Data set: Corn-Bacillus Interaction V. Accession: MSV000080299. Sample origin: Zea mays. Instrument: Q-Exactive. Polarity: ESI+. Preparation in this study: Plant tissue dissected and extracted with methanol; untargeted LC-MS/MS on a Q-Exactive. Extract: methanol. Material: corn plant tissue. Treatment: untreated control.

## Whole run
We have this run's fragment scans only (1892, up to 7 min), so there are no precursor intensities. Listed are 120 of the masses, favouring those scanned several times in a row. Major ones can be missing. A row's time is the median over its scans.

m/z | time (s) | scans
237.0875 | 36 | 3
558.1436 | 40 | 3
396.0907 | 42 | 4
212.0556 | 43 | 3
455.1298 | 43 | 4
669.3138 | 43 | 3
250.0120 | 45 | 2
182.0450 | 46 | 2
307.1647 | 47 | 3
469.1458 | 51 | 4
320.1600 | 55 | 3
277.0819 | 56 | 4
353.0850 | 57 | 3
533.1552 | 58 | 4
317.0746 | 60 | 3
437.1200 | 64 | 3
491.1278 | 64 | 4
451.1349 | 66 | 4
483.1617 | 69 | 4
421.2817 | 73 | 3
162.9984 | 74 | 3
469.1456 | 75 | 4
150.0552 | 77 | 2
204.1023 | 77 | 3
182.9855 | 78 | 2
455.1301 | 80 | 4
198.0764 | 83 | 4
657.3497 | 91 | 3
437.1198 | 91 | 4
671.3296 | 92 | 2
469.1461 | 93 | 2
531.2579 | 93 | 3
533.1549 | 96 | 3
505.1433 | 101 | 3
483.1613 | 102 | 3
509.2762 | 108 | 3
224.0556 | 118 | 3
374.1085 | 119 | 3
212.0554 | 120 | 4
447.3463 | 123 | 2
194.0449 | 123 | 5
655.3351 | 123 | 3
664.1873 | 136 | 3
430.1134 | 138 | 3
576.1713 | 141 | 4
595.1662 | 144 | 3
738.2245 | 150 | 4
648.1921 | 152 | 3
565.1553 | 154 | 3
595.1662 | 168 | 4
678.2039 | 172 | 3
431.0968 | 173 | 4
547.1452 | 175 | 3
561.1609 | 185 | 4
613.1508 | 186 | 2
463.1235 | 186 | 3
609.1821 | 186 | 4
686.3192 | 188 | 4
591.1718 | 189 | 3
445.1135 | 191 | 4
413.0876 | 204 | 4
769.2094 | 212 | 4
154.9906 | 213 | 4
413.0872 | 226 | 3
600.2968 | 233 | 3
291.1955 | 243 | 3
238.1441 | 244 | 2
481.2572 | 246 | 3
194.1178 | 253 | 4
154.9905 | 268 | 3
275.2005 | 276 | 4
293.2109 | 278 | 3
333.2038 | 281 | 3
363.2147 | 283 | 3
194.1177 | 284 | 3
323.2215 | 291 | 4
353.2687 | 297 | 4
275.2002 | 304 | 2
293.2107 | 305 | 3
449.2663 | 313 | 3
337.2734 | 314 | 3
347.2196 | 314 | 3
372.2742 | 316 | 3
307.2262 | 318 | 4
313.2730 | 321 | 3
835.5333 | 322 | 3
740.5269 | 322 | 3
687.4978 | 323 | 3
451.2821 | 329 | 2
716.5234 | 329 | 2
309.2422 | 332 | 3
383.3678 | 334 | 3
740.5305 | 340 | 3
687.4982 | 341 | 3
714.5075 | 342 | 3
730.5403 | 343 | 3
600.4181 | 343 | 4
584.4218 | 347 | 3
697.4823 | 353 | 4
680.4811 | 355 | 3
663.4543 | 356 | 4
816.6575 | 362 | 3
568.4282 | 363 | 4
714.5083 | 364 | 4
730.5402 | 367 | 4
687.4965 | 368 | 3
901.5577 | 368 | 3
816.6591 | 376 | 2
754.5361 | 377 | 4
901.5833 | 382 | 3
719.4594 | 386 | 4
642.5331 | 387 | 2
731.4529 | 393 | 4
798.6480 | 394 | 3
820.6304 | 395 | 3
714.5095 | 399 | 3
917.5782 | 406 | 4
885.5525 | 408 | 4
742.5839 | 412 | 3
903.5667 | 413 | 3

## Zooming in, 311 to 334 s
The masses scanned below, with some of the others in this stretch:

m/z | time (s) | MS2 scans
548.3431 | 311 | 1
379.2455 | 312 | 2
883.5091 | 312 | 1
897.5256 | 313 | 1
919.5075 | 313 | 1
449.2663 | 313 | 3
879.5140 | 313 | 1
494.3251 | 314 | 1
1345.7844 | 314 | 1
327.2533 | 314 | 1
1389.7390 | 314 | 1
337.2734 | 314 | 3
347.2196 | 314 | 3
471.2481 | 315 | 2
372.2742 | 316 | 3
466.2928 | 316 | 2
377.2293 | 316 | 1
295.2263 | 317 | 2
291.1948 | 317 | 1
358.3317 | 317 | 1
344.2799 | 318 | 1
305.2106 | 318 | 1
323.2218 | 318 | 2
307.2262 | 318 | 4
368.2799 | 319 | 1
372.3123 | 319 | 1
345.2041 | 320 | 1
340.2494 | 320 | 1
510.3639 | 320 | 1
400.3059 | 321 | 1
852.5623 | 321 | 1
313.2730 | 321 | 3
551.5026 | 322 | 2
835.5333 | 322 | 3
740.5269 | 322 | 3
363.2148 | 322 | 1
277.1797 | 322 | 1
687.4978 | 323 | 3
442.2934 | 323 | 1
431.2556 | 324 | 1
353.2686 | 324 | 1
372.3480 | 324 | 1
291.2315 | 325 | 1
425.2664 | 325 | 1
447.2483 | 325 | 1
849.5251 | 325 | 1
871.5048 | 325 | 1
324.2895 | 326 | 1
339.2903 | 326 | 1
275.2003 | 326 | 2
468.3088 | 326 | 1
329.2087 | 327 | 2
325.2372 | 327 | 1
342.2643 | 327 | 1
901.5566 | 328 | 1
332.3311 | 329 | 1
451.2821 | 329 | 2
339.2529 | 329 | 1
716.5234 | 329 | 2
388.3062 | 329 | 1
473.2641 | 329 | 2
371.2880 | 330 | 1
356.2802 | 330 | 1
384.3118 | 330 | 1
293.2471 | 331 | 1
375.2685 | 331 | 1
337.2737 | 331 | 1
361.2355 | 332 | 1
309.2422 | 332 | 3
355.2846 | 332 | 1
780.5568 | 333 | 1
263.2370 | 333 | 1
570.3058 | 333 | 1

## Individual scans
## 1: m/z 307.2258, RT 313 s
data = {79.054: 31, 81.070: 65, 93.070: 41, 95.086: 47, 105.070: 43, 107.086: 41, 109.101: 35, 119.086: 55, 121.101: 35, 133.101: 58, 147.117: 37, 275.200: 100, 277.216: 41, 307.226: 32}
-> Ion formula C19H31O3+; adduct and structure open. Confidence 1.00.
Peak formulas, by exact mass:
79.054 C6H7+
81.070 C6H9+
93.070 C7H9+
95.086 C7H11+
105.070 C8H9+
107.086 C8H11+
109.101 C8H13+ (loss of C11H18O3)
119.086 C9H11+ (loss of C10H20O3)
121.101 C9H13+ (loss of C10H18O3)
133.101 C10H13+ (loss of C9H18O3)
147.117 C11H15+ (loss of C8H16O3)
275.200 C18H27O2+ (loss of CH4O)
277.216 C18H29O2+ (loss of CH2O)
307.226 precursor

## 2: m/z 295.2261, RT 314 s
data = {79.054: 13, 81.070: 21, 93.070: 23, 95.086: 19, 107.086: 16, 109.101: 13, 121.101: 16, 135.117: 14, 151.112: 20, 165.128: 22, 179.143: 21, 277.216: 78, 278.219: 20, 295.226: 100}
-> Ion formula C18H31O3+; adduct and structure open. Confidence 1.00.
Peak formulas, by exact mass:
79.054 C6H7+
81.070 C6H9+
93.070 C7H9+
95.086 C7H11+
107.086 C8H11+ (loss of C10H20O3)
109.101 C8H13+ (loss of C10H18O3)
121.101 C9H13+ (loss of C9H18O3)
135.117 C10H15+ (loss of C8H16O3)
151.112 C10H15O+ (loss of C8H16O2)
165.128 C11H17O+ (loss of C7H14O2)
179.143 C12H19O+ (loss of C6H12O2)
277.216 C18H29O2+ (loss of H2O)
295.226 precursor

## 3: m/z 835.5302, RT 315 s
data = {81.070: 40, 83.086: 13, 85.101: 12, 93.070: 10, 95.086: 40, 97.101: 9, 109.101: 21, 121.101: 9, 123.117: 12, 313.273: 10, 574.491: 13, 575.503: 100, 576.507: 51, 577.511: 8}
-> Ion C43H80O13P+, likely [M+H]+ of C43H79O13P; structure open. Confidence 0.97. Likely class: Glycerophospholipids.
Peak formulas, by exact mass:
81.070 C6H9+
83.086 C6H11+
85.101 C6H13+
93.070 C7H9+
95.086 C7H11+
97.101 C7H13+
109.101 C8H13+
121.101 C9H13+
123.117 C9H15+
313.273 C19H37O3+
575.503 C37H67O4+

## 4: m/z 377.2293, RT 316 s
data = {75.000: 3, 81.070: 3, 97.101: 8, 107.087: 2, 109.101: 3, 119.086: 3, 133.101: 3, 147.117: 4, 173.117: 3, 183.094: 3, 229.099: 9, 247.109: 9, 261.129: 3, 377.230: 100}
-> Ion C20H34NaO5+, likely [M+Na]+ of C20H34O5; structure open.

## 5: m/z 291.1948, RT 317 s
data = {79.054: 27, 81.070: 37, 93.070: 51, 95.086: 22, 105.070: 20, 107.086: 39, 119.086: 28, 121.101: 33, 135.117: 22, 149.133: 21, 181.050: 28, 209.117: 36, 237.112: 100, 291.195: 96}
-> Ion formula C18H27O3+; adduct and structure open. Confidence 0.99.
Peak formulas, by exact mass:
79.054 C6H7+
81.070 C6H9+
93.070 C7H9+ (loss of C11H18O3)
95.086 C7H11+ (loss of C11H16O3)
105.070 C8H9+ (loss of C10H18O3)
107.086 C8H11+ (loss of C10H16O3)
119.086 C9H11+ (loss of C9H16O3)
121.101 C9H13+ (loss of C9H14O3)
135.117 C10H15+ (loss of C8H12O3)
149.133 C11H17+ (loss of C7H10O3)
209.117 C12H17O3+ (loss of C6H10)
291.195 precursor

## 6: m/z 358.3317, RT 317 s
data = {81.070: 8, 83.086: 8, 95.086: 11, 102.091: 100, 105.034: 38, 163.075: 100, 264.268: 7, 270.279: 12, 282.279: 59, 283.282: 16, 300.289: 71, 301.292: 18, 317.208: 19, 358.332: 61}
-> Ion C21H44NO3+, likely [M+H]+ of C21H43NO3; structure open. Confidence 0.79.
Peak formulas, by exact mass:
81.070 C6H9+
83.086 C6H11+
95.086 C7H11+
102.091 C5H12NO+
264.268 C18H34N+
270.279 C17H36NO+ (loss of C4H8O2)
282.279 C18H36NO+ (loss of C3H8O2)
300.289 C18H38NO2+ (loss of C3H6O)
358.332 precursor

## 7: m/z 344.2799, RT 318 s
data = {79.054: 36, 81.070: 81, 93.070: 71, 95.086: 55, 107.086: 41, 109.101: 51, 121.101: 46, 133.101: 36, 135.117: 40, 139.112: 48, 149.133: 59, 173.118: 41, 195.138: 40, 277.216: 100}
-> Ion formula C19H38NO4+; adduct and structure open. Confidence 1.00.
Peak formulas, by exact mass:
79.054 C6H7+
81.070 C6H9+
93.070 C7H9+
95.086 C7H11+
107.086 C8H11+
109.101 C8H13+
121.101 C9H13+
133.101 C10H13+
135.117 C10H15+
139.112 C9H15O+
149.133 C11H17+
173.118 C9H17O3+ (loss of C10H21NO)
277.216 C18H29O2+

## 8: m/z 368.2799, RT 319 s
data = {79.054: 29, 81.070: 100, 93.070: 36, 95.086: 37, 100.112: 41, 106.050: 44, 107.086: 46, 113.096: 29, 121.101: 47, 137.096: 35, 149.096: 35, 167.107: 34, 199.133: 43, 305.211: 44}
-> Ion formula C21H38NO4+; adduct and structure open. Confidence 0.99.
Peak formulas, by exact mass:
79.054 C6H7+
81.070 C6H9+
93.070 C7H9+
95.086 C7H11+
107.086 C8H11+
113.096 C7H13O+
121.101 C9H13+
137.096 C9H13O+
149.096 C10H13O+
167.107 C10H15O2+
199.133 C11H19O3+ (loss of C10H19NO)
305.211 C19H29O3+

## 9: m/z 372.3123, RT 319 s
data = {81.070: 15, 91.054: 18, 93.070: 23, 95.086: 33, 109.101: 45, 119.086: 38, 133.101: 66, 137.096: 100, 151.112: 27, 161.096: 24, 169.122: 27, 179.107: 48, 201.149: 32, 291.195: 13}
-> Best ion formula, uncertain: C21H42NO4+. Confidence 0.80.
Peak formulas, by exact mass:
81.070 C6H9+
91.054 C7H7+
93.070 C7H9+
95.086 C7H11+
109.101 C8H13+
119.086 C9H11+
133.101 C10H13+
137.096 C9H13O+
151.112 C10H15O+
161.096 C11H13O+
169.122 C10H17O2+
179.107 C11H15O2+
201.149 C11H21O3+ (loss of C10H21NO)

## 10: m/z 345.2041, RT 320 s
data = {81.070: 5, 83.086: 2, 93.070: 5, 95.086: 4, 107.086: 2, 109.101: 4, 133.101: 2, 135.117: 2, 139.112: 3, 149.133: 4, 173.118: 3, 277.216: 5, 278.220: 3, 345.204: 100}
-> Best ion formula, uncertain: C19H30NaO4+. Confidence 0.63.
Peak formulas, by exact mass:
81.070 C6H9+
83.086 C6H11+
93.070 C7H9+
95.086 C7H11+
107.086 C8H11+
109.101 C8H13+
133.101 C10H13+
135.117 C10H15+
139.112 C9H15O+
149.133 C11H17+ (loss of C8H13NaO4)
173.118 C9H17O3+ (loss of C10H13NaO)
277.216 C18H29O2+ (loss of CHNaO2)
345.204 precursor

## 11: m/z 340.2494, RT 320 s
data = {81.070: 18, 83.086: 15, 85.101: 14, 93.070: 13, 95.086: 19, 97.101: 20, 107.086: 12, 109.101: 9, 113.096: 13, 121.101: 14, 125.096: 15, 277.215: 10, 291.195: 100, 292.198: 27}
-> Tentatively the lipid FA 18:4;O2 methyl ester (C19H30O4, [M+NH4]+). Confidence 0.55.
Peak formulas, by exact mass:
81.070 C6H9+
83.086 C6H11+
85.101 C6H13+
93.070 C7H9+
95.086 C7H11+
97.101 C7H13+
107.086 C8H11+
109.101 C8H13+
113.096 C7H13O+
121.101 C9H13+
125.096 C8H13O+
277.215 C18H29O2+ (loss of CH5NO2)
291.195 C18H27O3+

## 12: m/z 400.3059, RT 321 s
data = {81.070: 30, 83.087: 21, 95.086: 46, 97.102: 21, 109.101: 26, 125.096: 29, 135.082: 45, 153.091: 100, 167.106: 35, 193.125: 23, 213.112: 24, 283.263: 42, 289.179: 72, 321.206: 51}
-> Ion C22H42NO5+, likely [M+NH4]+ of C22H38O5; structure open. Confidence 0.76.
Peak formulas, by exact mass:
81.070 C6H9+
83.087 C6H11+
95.086 C7H11+
97.102 C7H13+
109.101 C8H13+
125.096 C8H13O+
153.091 C9H13O2+
167.106 C10H15O2+
213.112 C11H17O4+ (loss of C11H25NO)
283.263 C18H35O2+ (loss of C4H7NO3)

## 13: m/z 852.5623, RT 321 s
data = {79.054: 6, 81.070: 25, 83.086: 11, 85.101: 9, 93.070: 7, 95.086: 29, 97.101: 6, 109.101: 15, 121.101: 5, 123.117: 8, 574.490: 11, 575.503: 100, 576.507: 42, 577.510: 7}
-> Comes out with scan 3, and the two masses fit one molecule, C43H79O13P, as [M+H]+ there and [M+NH4]+ here. Lipid: PI 34:2 (C43H79O13P, [M+NH4]+).
Peak formulas, by exact mass:
79.054 C6H7+
81.070 C6H9+
83.086 C6H11+
85.101 C6H13+
93.070 C7H9+
95.086 C7H11+
97.101 C7H13+
109.101 C8H13+
121.101 C9H13+
123.117 C9H15+
575.503 C37H67O4+

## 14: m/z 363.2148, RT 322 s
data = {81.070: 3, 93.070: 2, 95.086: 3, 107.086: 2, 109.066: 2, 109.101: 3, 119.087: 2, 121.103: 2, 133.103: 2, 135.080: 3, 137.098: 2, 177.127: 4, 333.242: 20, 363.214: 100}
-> Small ions: 135.080 C9H11O+, 109.101 C8H13+, 107.086 C8H11+, 95.086 C7H11+, 93.070 C7H9+, 81.070 C6H9+.

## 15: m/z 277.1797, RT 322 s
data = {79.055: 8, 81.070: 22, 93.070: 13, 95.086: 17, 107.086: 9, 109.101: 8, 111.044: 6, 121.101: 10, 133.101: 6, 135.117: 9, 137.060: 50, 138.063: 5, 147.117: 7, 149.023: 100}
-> Ion formula C17H25O3+; adduct and structure open. Confidence 1.00.
Peak formulas, by exact mass:
79.055 C6H7+ (loss of C11H18O3)
81.070 C6H9+ (loss of C11H16O3)
93.070 C7H9+ (loss of C10H16O3)
95.086 C7H11+ (loss of C10H14O3)
107.086 C8H11+ (loss of C9H14O3)
109.101 C8H13+ (loss of C9H12O3)
111.044 C6H7O2+ (loss of C11H18O)
121.101 C9H13+ (loss of C8H12O3)
133.101 C10H13+ (loss of C7H12O3)
135.117 C10H15+ (loss of C7H10O3)
137.060 C8H9O2+ (loss of C9H16O)
147.117 C11H15+ (loss of C6H10O3)
149.023 C8H5O3+ (loss of C9H20)

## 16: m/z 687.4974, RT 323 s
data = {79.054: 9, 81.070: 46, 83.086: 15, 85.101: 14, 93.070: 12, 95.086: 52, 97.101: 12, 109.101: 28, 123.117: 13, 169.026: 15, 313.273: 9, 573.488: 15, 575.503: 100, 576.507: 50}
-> Ion C38H72O8P+, likely [M+H]+ of C38H71O8P; structure open. Confidence 0.97.
Peak formulas, by exact mass:
79.054 C6H7+
81.070 C6H9+
83.086 C6H11+
85.101 C6H13+
93.070 C7H9+
95.086 C7H11+
97.101 C7H13+
109.101 C8H13+
123.117 C9H15+
169.026 C4H10O5P+
313.273 C19H37O3+
573.488 C37H65O4+
575.503 C37H67O4+ (loss of CH5O4P)

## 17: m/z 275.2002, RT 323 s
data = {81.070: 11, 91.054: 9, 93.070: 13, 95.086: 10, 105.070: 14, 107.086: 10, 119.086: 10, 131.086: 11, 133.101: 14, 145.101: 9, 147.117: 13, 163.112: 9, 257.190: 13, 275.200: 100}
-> Ion formula C18H27O2+; adduct and structure open. Confidence 1.00. Likely class: Fatty Acyls.
Peak formulas, by exact mass:
81.070 C6H9+ (loss of C12H18O2)
91.054 C7H7+ (loss of C11H20O2)
93.070 C7H9+ (loss of C11H18O2)
95.086 C7H11+ (loss of C11H16O2)
105.070 C8H9+ (loss of C10H18O2)
107.086 C8H11+ (loss of C10H16O2)
119.086 C9H11+ (loss of C9H16O2)
131.086 C10H11+ (loss of C8H16O2)
133.101 C10H13+ (loss of C8H14O2)
145.101 C11H13+ (loss of C7H14O2)
147.117 C11H15+ (loss of C7H12O2)
163.112 C11H15O+ (loss of C7H12O)
257.190 C18H25O+ (loss of H2O)
275.200 precursor

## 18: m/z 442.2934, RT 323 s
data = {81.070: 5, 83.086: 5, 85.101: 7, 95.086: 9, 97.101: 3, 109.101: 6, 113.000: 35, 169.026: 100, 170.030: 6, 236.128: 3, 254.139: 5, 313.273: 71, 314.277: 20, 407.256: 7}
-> Tentatively CCCCCCCCCCCCCCCC(=O)OCC(O)COP(=O)(O)OC or a related isomer (C20H41O7P, [M+NH4]+). Confidence 0.53. Likely class: Glycerophospholipids.
Peak formulas, by exact mass:
81.070 C6H9+
83.086 C6H11+
85.101 C6H13+
95.086 C7H11+
109.101 C8H13+
113.000 CH6O4P+
169.026 C4H10O5P+
313.273 C19H37O3+
407.256 C20H40O6P+ (loss of H2O + NH3)

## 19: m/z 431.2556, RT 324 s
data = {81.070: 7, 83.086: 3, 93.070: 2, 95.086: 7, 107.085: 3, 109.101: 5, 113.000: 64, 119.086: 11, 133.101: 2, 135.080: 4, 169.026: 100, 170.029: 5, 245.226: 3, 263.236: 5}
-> Best ion formula, uncertain: C22H40O6P+. This ion alone may not settle the call. Confidence 0.80.
Peak formulas, by exact mass:
81.070 C6H9+
95.086 C7H11+
109.101 C8H13+
113.000 CH6O4P+
119.086 C9H11+
169.026 C4H10O5P+
263.236 C18H31O+ (loss of C4H9O5P)

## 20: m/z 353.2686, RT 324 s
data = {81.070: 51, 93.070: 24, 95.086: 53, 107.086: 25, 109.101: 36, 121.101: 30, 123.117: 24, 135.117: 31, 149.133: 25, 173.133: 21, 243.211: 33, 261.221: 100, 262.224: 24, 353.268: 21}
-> Tentatively the lipid MG 18:3 (C21H36O4, [M+H]+). Confidence 0.57.
Peak formulas, by exact mass:
81.070 C6H9+
93.070 C7H9+
95.086 C7H11+
107.086 C8H11+
109.101 C8H13+
121.101 C9H13+
123.117 C9H15+
135.117 C10H15+
149.133 C11H17+
173.133 C13H17+
243.211 C18H27+
261.221 C18H29O+ (loss of C3H8O3)
353.268 precursor

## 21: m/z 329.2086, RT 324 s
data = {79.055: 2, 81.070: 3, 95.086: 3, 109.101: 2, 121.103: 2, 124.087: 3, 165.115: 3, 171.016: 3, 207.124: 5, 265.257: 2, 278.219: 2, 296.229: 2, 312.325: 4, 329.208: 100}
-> Ion formula C19H30NaO3+; adduct and structure open. This ion alone may not settle the call.

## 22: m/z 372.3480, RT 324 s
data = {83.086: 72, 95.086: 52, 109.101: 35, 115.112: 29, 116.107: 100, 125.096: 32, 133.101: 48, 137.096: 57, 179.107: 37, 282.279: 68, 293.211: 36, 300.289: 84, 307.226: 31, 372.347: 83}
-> Ion C22H46NO3+, likely [M+H]+ of C22H45NO3; structure open. This scan alone may not settle the call. Confidence 0.75.
Peak formulas, by exact mass:
83.086 C6H11+
95.086 C7H11+
109.101 C8H13+
115.112 C7H15O+
116.107 C6H14NO+
125.096 C8H13O+
133.101 C10H13+
137.096 C9H13O+
282.279 C18H36NO+ (loss of C4H10O2)
300.289 C18H38NO2+ (loss of C4H8O)
372.347 precursor

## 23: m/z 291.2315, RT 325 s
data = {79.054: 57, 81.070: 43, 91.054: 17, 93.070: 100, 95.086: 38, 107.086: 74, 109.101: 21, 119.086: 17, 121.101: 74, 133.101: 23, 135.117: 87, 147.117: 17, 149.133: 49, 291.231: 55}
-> Ion formula C19H31O2+; adduct and structure open. Confidence 1.00.
Peak formulas, by exact mass:
79.054 C6H7+
81.070 C6H9+
91.054 C7H7+
93.070 C7H9+ (loss of C12H22O2)
95.086 C7H11+ (loss of C12H20O2)
107.086 C8H11+ (loss of C11H20O2)
109.101 C8H13+ (loss of C11H18O2)
119.086 C9H11+ (loss of C10H20O2)
121.101 C9H13+ (loss of C10H18O2)
133.101 C10H13+ (loss of C9H18O2)
135.117 C10H15+ (loss of C9H16O2)
147.117 C11H15+ (loss of C8H16O2)
149.133 C11H17+ (loss of C8H14O2)
291.231 precursor

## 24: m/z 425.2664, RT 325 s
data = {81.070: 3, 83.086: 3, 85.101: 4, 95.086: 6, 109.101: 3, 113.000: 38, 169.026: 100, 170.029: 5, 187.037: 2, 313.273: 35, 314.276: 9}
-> Elutes with scan 18, and the two masses fit one molecule, C20H41O7P, as [M+NH4]+ there and [M+H]+ here. Tentatively CCCCCCCCCCCCCCCC(=O)OCC(O)COP(=O)(O)OC or a related isomer (C20H41O7P, [M+H]+). Confidence 0.62.
Peak formulas, by exact mass:
85.101 C6H13+
95.086 C7H11+
113.000 CH6O4P+
169.026 C4H10O5P+
313.273 C19H37O3+ (loss of CH5O4P)

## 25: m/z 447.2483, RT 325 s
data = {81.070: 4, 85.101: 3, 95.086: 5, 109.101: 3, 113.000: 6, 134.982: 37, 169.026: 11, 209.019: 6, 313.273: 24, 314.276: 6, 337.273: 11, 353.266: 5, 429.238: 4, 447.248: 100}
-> Elutes with scan 18, and the two masses fit one molecule, C20H41O7P, as [M+NH4]+ there and [M+Na]+ here. Tentatively CCCCCCCCCCCCCCCC(=O)OCC(O)COP(=O)(O)OC or a related isomer (C20H41O7P, [M+Na]+). Confidence 0.51.
Structure candidates for C20H41O7P [M+Na]+, most likely first:
41% CCCCCCCCCCCCCCCC(=O)OCC(O)COP(=O)(O)OC
3% CCCCCCCCCCCCCCCC(=O)OC(CO)COP(=O)(O)OC (in silico)
56% something else
Peak formulas, by exact mass:
81.070 C6H9+
85.101 C6H13+
95.086 C7H11+
109.101 C8H13+
134.982 CH5NaO4P+
209.019 C4H11NaO6P+
313.273 C19H37O3+ (loss of CH4NaO4P)
353.266 C19H38NaO4+ (loss of CH3O3P)
429.238 C20H39NaO6P+ (loss of H2O)
447.248 precursor

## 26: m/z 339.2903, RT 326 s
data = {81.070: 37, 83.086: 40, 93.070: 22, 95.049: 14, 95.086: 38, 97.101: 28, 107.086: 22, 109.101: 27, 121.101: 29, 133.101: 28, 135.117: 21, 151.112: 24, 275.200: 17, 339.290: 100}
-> Ion formula C21H39O3+; adduct and structure open. Confidence 1.00. Likely class: Glycerolipids.
Peak formulas, by exact mass:
81.070 C6H9+
83.086 C6H11+
93.070 C7H9+
95.049 C6H7O+
95.086 C7H11+
97.101 C7H13+
107.086 C8H11+
109.101 C8H13+
121.101 C9H13+
133.101 C10H13+
135.117 C10H15+
151.112 C10H15O+ (loss of C11H24O2)
339.290 precursor

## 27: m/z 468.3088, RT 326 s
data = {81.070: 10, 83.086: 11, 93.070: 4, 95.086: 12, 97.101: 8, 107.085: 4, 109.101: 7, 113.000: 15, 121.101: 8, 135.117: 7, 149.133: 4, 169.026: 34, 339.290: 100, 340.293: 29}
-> Ion C22H47NO7P+, likely [M+NH4]+ of C22H43O7P; structure open. Confidence 0.98.
Structure candidates for C22H43O7P [M+NH4]+, most likely first:
49% CCCCCCCCC=CCCCCCCCC(=O)OCC(O)COP(=O)(O)OC
7% CCCCCCCCC=CCCCCCCCC(=O)OC(CO)COP(=O)(O)OC
44% something else
Peak formulas, by exact mass:
81.070 C6H9+
83.086 C6H11+
93.070 C7H9+
95.086 C7H11+
97.101 C7H13+
109.101 C8H13+
113.000 CH6O4P+
121.101 C9H13+
135.117 C10H15+
169.026 C4H10O5P+
339.290 C21H39O3+

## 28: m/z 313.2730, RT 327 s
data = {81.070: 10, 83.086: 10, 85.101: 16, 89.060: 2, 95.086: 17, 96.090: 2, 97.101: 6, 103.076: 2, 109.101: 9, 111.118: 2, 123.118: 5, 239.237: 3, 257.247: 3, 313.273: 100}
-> Ion formula C19H37O3+; adduct and structure open. Confidence 1.00. Likely class: Glycerolipids. Possibly formed in the source.
Peak formulas, by exact mass:
81.070 C6H9+
83.086 C6H11+
85.101 C6H13+
95.086 C7H11+
97.101 C7H13+
103.076 C5H11O2+
109.101 C8H13+
239.237 C16H31O+ (loss of C3H6O2)
257.247 C16H33O2+ (loss of C3H4O)
313.273 precursor

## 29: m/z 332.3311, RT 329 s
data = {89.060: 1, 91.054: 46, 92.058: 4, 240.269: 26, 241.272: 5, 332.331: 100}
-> Benzyl-dimethyl-tetradecylammonium, CCCCCCCCCCCCCC[N+](C)(C)Cc1ccccc1 or a close isomer (C23H42N, [M]+). Confidence 0.94. Likely class: Benzene and substituted derivatives.
Peak formulas, by exact mass:
91.054 C7H7+
240.269 C16H34N+ (loss of C7H8)
332.331 precursor

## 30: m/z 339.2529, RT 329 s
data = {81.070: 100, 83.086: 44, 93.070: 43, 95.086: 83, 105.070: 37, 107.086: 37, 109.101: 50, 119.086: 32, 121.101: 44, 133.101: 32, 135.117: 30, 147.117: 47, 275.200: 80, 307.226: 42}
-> Ion C20H35O4+, likely [M+H]+ of C20H34O4; structure open. Confidence 0.85.
Peak formulas, by exact mass:
81.070 C6H9+
83.086 C6H11+
93.070 C7H9+
95.086 C7H11+
105.070 C8H9+
107.086 C8H11+
109.101 C8H13+
119.086 C9H11+
121.101 C9H13+
133.101 C10H13+
135.117 C10H15+
147.117 C11H15+ (loss of C9H20O4)
275.200 C18H27O2+
307.226 C19H31O3+ (loss of CH4O)

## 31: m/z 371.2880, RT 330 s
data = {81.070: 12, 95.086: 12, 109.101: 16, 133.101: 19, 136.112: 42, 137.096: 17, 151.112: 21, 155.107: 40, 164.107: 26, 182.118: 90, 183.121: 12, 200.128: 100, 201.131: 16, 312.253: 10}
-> Ion C20H39N2O4+, likely [M+NH4]+ of C20H35NO4; structure open. Confidence 0.96. Likely class: Fatty Acyls.
Peak formulas, by exact mass:
81.070 C6H9+
95.086 C7H11+
109.101 C8H13+
133.101 C10H13+
136.112 C9H14N+
137.096 C9H13O+
151.112 C10H15O+
155.107 C9H15O2+
164.107 C10H14NO+
182.118 C10H16NO2+ (loss of C10H23NO2)
200.128 C10H18NO3+ (loss of C10H21NO)
312.253 C18H34NO3+ (loss of C2H5NO)

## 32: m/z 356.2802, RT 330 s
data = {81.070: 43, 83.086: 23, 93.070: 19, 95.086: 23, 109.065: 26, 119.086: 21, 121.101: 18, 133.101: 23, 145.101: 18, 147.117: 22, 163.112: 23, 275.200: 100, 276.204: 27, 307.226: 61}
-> Appears at about the same time as scan 30, and together they fit one molecule, C20H34O4, as [M+H]+ there and [M+NH4]+ here. So this ion is probably C20H38NO4+.
Peak formulas, by exact mass:
81.070 C6H9+
83.086 C6H11+
93.070 C7H9+
95.086 C7H11+
109.065 C7H9O+
119.086 C9H11+
121.101 C9H13+
133.101 C10H13+
145.101 C11H13+
147.117 C11H15+
163.112 C11H15O+
275.200 C18H27O2+
307.226 C19H31O3+

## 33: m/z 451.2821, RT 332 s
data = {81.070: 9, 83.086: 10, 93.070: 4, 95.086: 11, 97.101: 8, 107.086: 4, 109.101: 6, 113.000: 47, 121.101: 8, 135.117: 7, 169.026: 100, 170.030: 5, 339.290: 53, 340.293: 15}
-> Appears at about the same time as scan 27, and together they fit one molecule, C22H43O7P, as [M+NH4]+ there and [M+H]+ here. Tentatively CCCCCCCCC=CCCCCCCCC(=O)OCC(O)COP(=O)(O)OC or a related isomer (C22H43O7P, [M+H]+). Confidence 0.63. Likely class: Glycerophospholipids.
Peak formulas, by exact mass:
81.070 C6H9+
83.086 C6H11+
95.086 C7H11+
97.101 C7H13+
109.101 C8H13+
113.000 CH6O4P+
121.101 C9H13+
135.117 C10H15+
169.026 C4H10O5P+
339.290 C21H39O3+ (loss of CH5O4P)

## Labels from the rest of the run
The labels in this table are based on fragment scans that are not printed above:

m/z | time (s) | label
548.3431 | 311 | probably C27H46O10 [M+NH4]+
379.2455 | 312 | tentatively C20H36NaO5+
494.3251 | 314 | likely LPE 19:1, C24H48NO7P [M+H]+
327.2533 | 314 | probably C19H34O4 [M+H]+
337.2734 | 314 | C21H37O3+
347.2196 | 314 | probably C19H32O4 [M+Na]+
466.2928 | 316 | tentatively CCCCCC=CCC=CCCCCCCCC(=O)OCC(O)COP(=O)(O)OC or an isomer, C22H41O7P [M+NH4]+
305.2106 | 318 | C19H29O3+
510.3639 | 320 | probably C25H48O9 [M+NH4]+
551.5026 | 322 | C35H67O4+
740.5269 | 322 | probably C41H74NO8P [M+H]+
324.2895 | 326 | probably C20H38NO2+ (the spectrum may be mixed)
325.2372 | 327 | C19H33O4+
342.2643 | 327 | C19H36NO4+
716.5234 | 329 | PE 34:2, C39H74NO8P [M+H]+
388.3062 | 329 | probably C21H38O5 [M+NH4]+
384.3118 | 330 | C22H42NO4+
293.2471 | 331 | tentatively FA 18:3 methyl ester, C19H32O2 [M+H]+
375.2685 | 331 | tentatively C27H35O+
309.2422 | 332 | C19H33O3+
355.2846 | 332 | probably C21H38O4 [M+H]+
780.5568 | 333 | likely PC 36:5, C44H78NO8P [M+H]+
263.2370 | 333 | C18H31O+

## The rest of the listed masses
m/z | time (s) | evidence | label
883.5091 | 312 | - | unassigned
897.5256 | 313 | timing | probably [2M+H]+ of the molecule that gives 466.2928 (tentatively CCCCCC=CCC=CCCCCCCCC(=O)OCC(O)COP(=O)(O)OC or an isomer)
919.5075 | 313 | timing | probably [2M+Na]+ of the molecule that gives 466.2928 (tentatively CCCCCC=CCC=CCCCCCCCC(=O)OCC(O)COP(=O)(O)OC or an isomer)
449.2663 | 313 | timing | probably [M+H]+ of the molecule that gives 466.2928 (tentatively CCCCCC=CCC=CCCCCCCCC(=O)OCC(O)COP(=O)(O)OC or an isomer)
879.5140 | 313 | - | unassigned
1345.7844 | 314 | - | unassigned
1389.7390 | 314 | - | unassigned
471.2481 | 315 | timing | probably [M+Na]+ of the molecule that gives 466.2928 (tentatively CCCCCC=CCC=CCCCCCCCC(=O)OCC(O)COP(=O)(O)OC or an isomer)
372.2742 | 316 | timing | probably [M+NH4]+ of the molecule that gives 377.2293 (C20H34O5)
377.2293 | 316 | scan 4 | probably C20H34O5 [M+Na]+
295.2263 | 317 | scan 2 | C18H31O3+
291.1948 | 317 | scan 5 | C18H27O3+
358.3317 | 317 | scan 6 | probably C21H43NO3 [M+H]+
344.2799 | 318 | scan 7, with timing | probably [M+NH4]+ of the molecule that gives 327.2533 (C19H34O4)
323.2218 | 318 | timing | probably [M+H]+ of the molecule that gives 340.2494 (tentatively FA 18:4;O2 methyl ester)
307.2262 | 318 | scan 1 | C19H31O3+
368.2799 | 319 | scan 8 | C21H38NO4+
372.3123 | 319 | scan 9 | tentatively C21H42NO4+
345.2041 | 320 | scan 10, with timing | probably [M+Na]+ of the molecule that gives 340.2494 (tentatively FA 18:4;O2 methyl ester)
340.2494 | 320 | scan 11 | tentatively FA 18:4;O2 methyl ester, C19H30O4 [M+NH4]+
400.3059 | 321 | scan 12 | probably C22H38O5 [M+NH4]+
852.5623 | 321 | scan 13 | PI 34:2, C43H79O13P [M+NH4]+
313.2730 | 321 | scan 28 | C19H37O3+
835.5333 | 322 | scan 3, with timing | probably [M+H]+ of the molecule that gives 852.5623 (PI 34:2)
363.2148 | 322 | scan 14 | unassigned
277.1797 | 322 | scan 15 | C17H25O3+
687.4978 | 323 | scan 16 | probably C38H71O8P [M+H]+
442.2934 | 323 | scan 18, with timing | probably [M+NH4]+ of the molecule that gives 425.2664 (tentatively CCCCCCCCCCCCCCCC(=O)OCC(O)COP(=O)(O)OC or an isomer)
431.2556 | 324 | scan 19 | tentatively C22H40O6P+
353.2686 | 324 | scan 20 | tentatively MG 18:3, C21H36O4 [M+H]+
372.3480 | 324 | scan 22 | probably C22H45NO3 [M+H]+
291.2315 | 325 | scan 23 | C19H31O2+
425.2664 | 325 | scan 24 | tentatively CCCCCCCCCCCCCCCC(=O)OCC(O)COP(=O)(O)OC or an isomer, C20H41O7P [M+H]+
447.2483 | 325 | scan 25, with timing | probably [M+Na]+ of the molecule that gives 425.2664 (tentatively CCCCCCCCCCCCCCCC(=O)OCC(O)COP(=O)(O)OC or an isomer)
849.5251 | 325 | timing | probably [2M+H]+ of the molecule that gives 425.2664 (tentatively CCCCCCCCCCCCCCCC(=O)OCC(O)COP(=O)(O)OC or an isomer)
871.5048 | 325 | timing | probably [2M+Na]+ of the molecule that gives 425.2664 (tentatively CCCCCCCCCCCCCCCC(=O)OCC(O)COP(=O)(O)OC or an isomer)
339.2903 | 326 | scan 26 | C21H39O3+
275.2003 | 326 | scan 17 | C18H27O2+
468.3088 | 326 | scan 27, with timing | probably [M+NH4]+ of the molecule that gives 451.2821 (tentatively CCCCCCCCC=CCCCCCCCC(=O)OCC(O)COP(=O)(O)OC or an isomer)
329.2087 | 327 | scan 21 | probably C19H30NaO3+
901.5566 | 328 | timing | probably [2M+H]+ of the molecule that gives 451.2821 (tentatively CCCCCCCCC=CCCCCCCCC(=O)OCC(O)COP(=O)(O)OC or an isomer)
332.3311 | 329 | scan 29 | Benzyl-dimethyl-tetradecylammonium or an isomer, C23H42N [M]+, usually a lab contaminant
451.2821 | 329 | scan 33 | tentatively CCCCCCCCC=CCCCCCCCC(=O)OCC(O)COP(=O)(O)OC or an isomer, C22H43O7P [M+H]+
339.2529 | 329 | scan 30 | probably C20H34O4 [M+H]+
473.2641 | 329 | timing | probably [M+Na]+ of the molecule that gives 451.2821 (tentatively CCCCCCCCC=CCCCCCCCC(=O)OCC(O)COP(=O)(O)OC or an isomer)
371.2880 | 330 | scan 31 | probably C20H35NO4 [M+NH4]+
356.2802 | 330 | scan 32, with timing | probably [M+NH4]+ of the molecule that gives 339.2529 (C20H34O4)
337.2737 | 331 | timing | probably [M+H-H2O]+ of the molecule that gives 355.2846 (C21H38O4)
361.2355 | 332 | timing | probably [M+Na]+ of the molecule that gives 339.2529 (C20H34O4)
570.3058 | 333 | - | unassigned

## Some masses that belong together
- At 314 s, 2 masses probably come from one molecule, C19H34O4: 327.2533 [M+H]+ and 344.2799 [M+NH4]+.
- At 316 s, 5 masses probably come from one molecule, tentatively CCCCCC=CCC=CCCCCCCCC(=O)OCC(O)COP(=O)(O)OC or an isomer (C22H41O7P): 466.2928 [M+NH4]+, 449.2663 [M+H]+, 471.2481 [M+Na]+, 897.5256 [2M+H]+ and 919.5075 [2M+Na]+.
- At 316 s, 2 masses probably come from one molecule, C20H34O5: 377.2293 [M+Na]+ and 372.2742 [M+NH4]+.
- At 320 s, 3 masses probably come from one molecule, tentatively FA 18:4;O2 methyl ester (C19H30O4): 340.2494 [M+NH4]+, 323.2218 [M+H]+ and 345.2041 [M+Na]+.
- At 321 s, 2 masses probably come from one molecule, PI 34:2 (C43H79O13P): 852.5623 [M+NH4]+ and 835.5333 [M+H]+.
- At 325 s, 5 masses probably come from one molecule, tentatively CCCCCCCCCCCCCCCC(=O)OCC(O)COP(=O)(O)OC or an isomer (C20H41O7P): 425.2664 [M+H]+, 447.2483 [M+Na]+, 442.2934 [M+NH4]+, 849.5251 [2M+H]+ and 871.5048 [2M+Na]+.
- At 329 s, 4 masses probably come from one molecule, tentatively CCCCCCCCC=CCCCCCCCC(=O)OCC(O)COP(=O)(O)OC or an isomer (C22H43O7P): 451.2821 [M+H]+, 473.2641 [M+Na]+, 468.3088 [M+NH4]+ and 901.5566 [2M+H]+.
- At 329 s, 3 masses probably come from one molecule, C20H34O4: 339.2529 [M+H]+, 361.2355 [M+Na]+ and 356.2802 [M+NH4]+.
- At 332 s, 2 masses probably come from one molecule, C21H38O4: 355.2846 [M+H]+ and 337.2737 [M+H-H2O]+.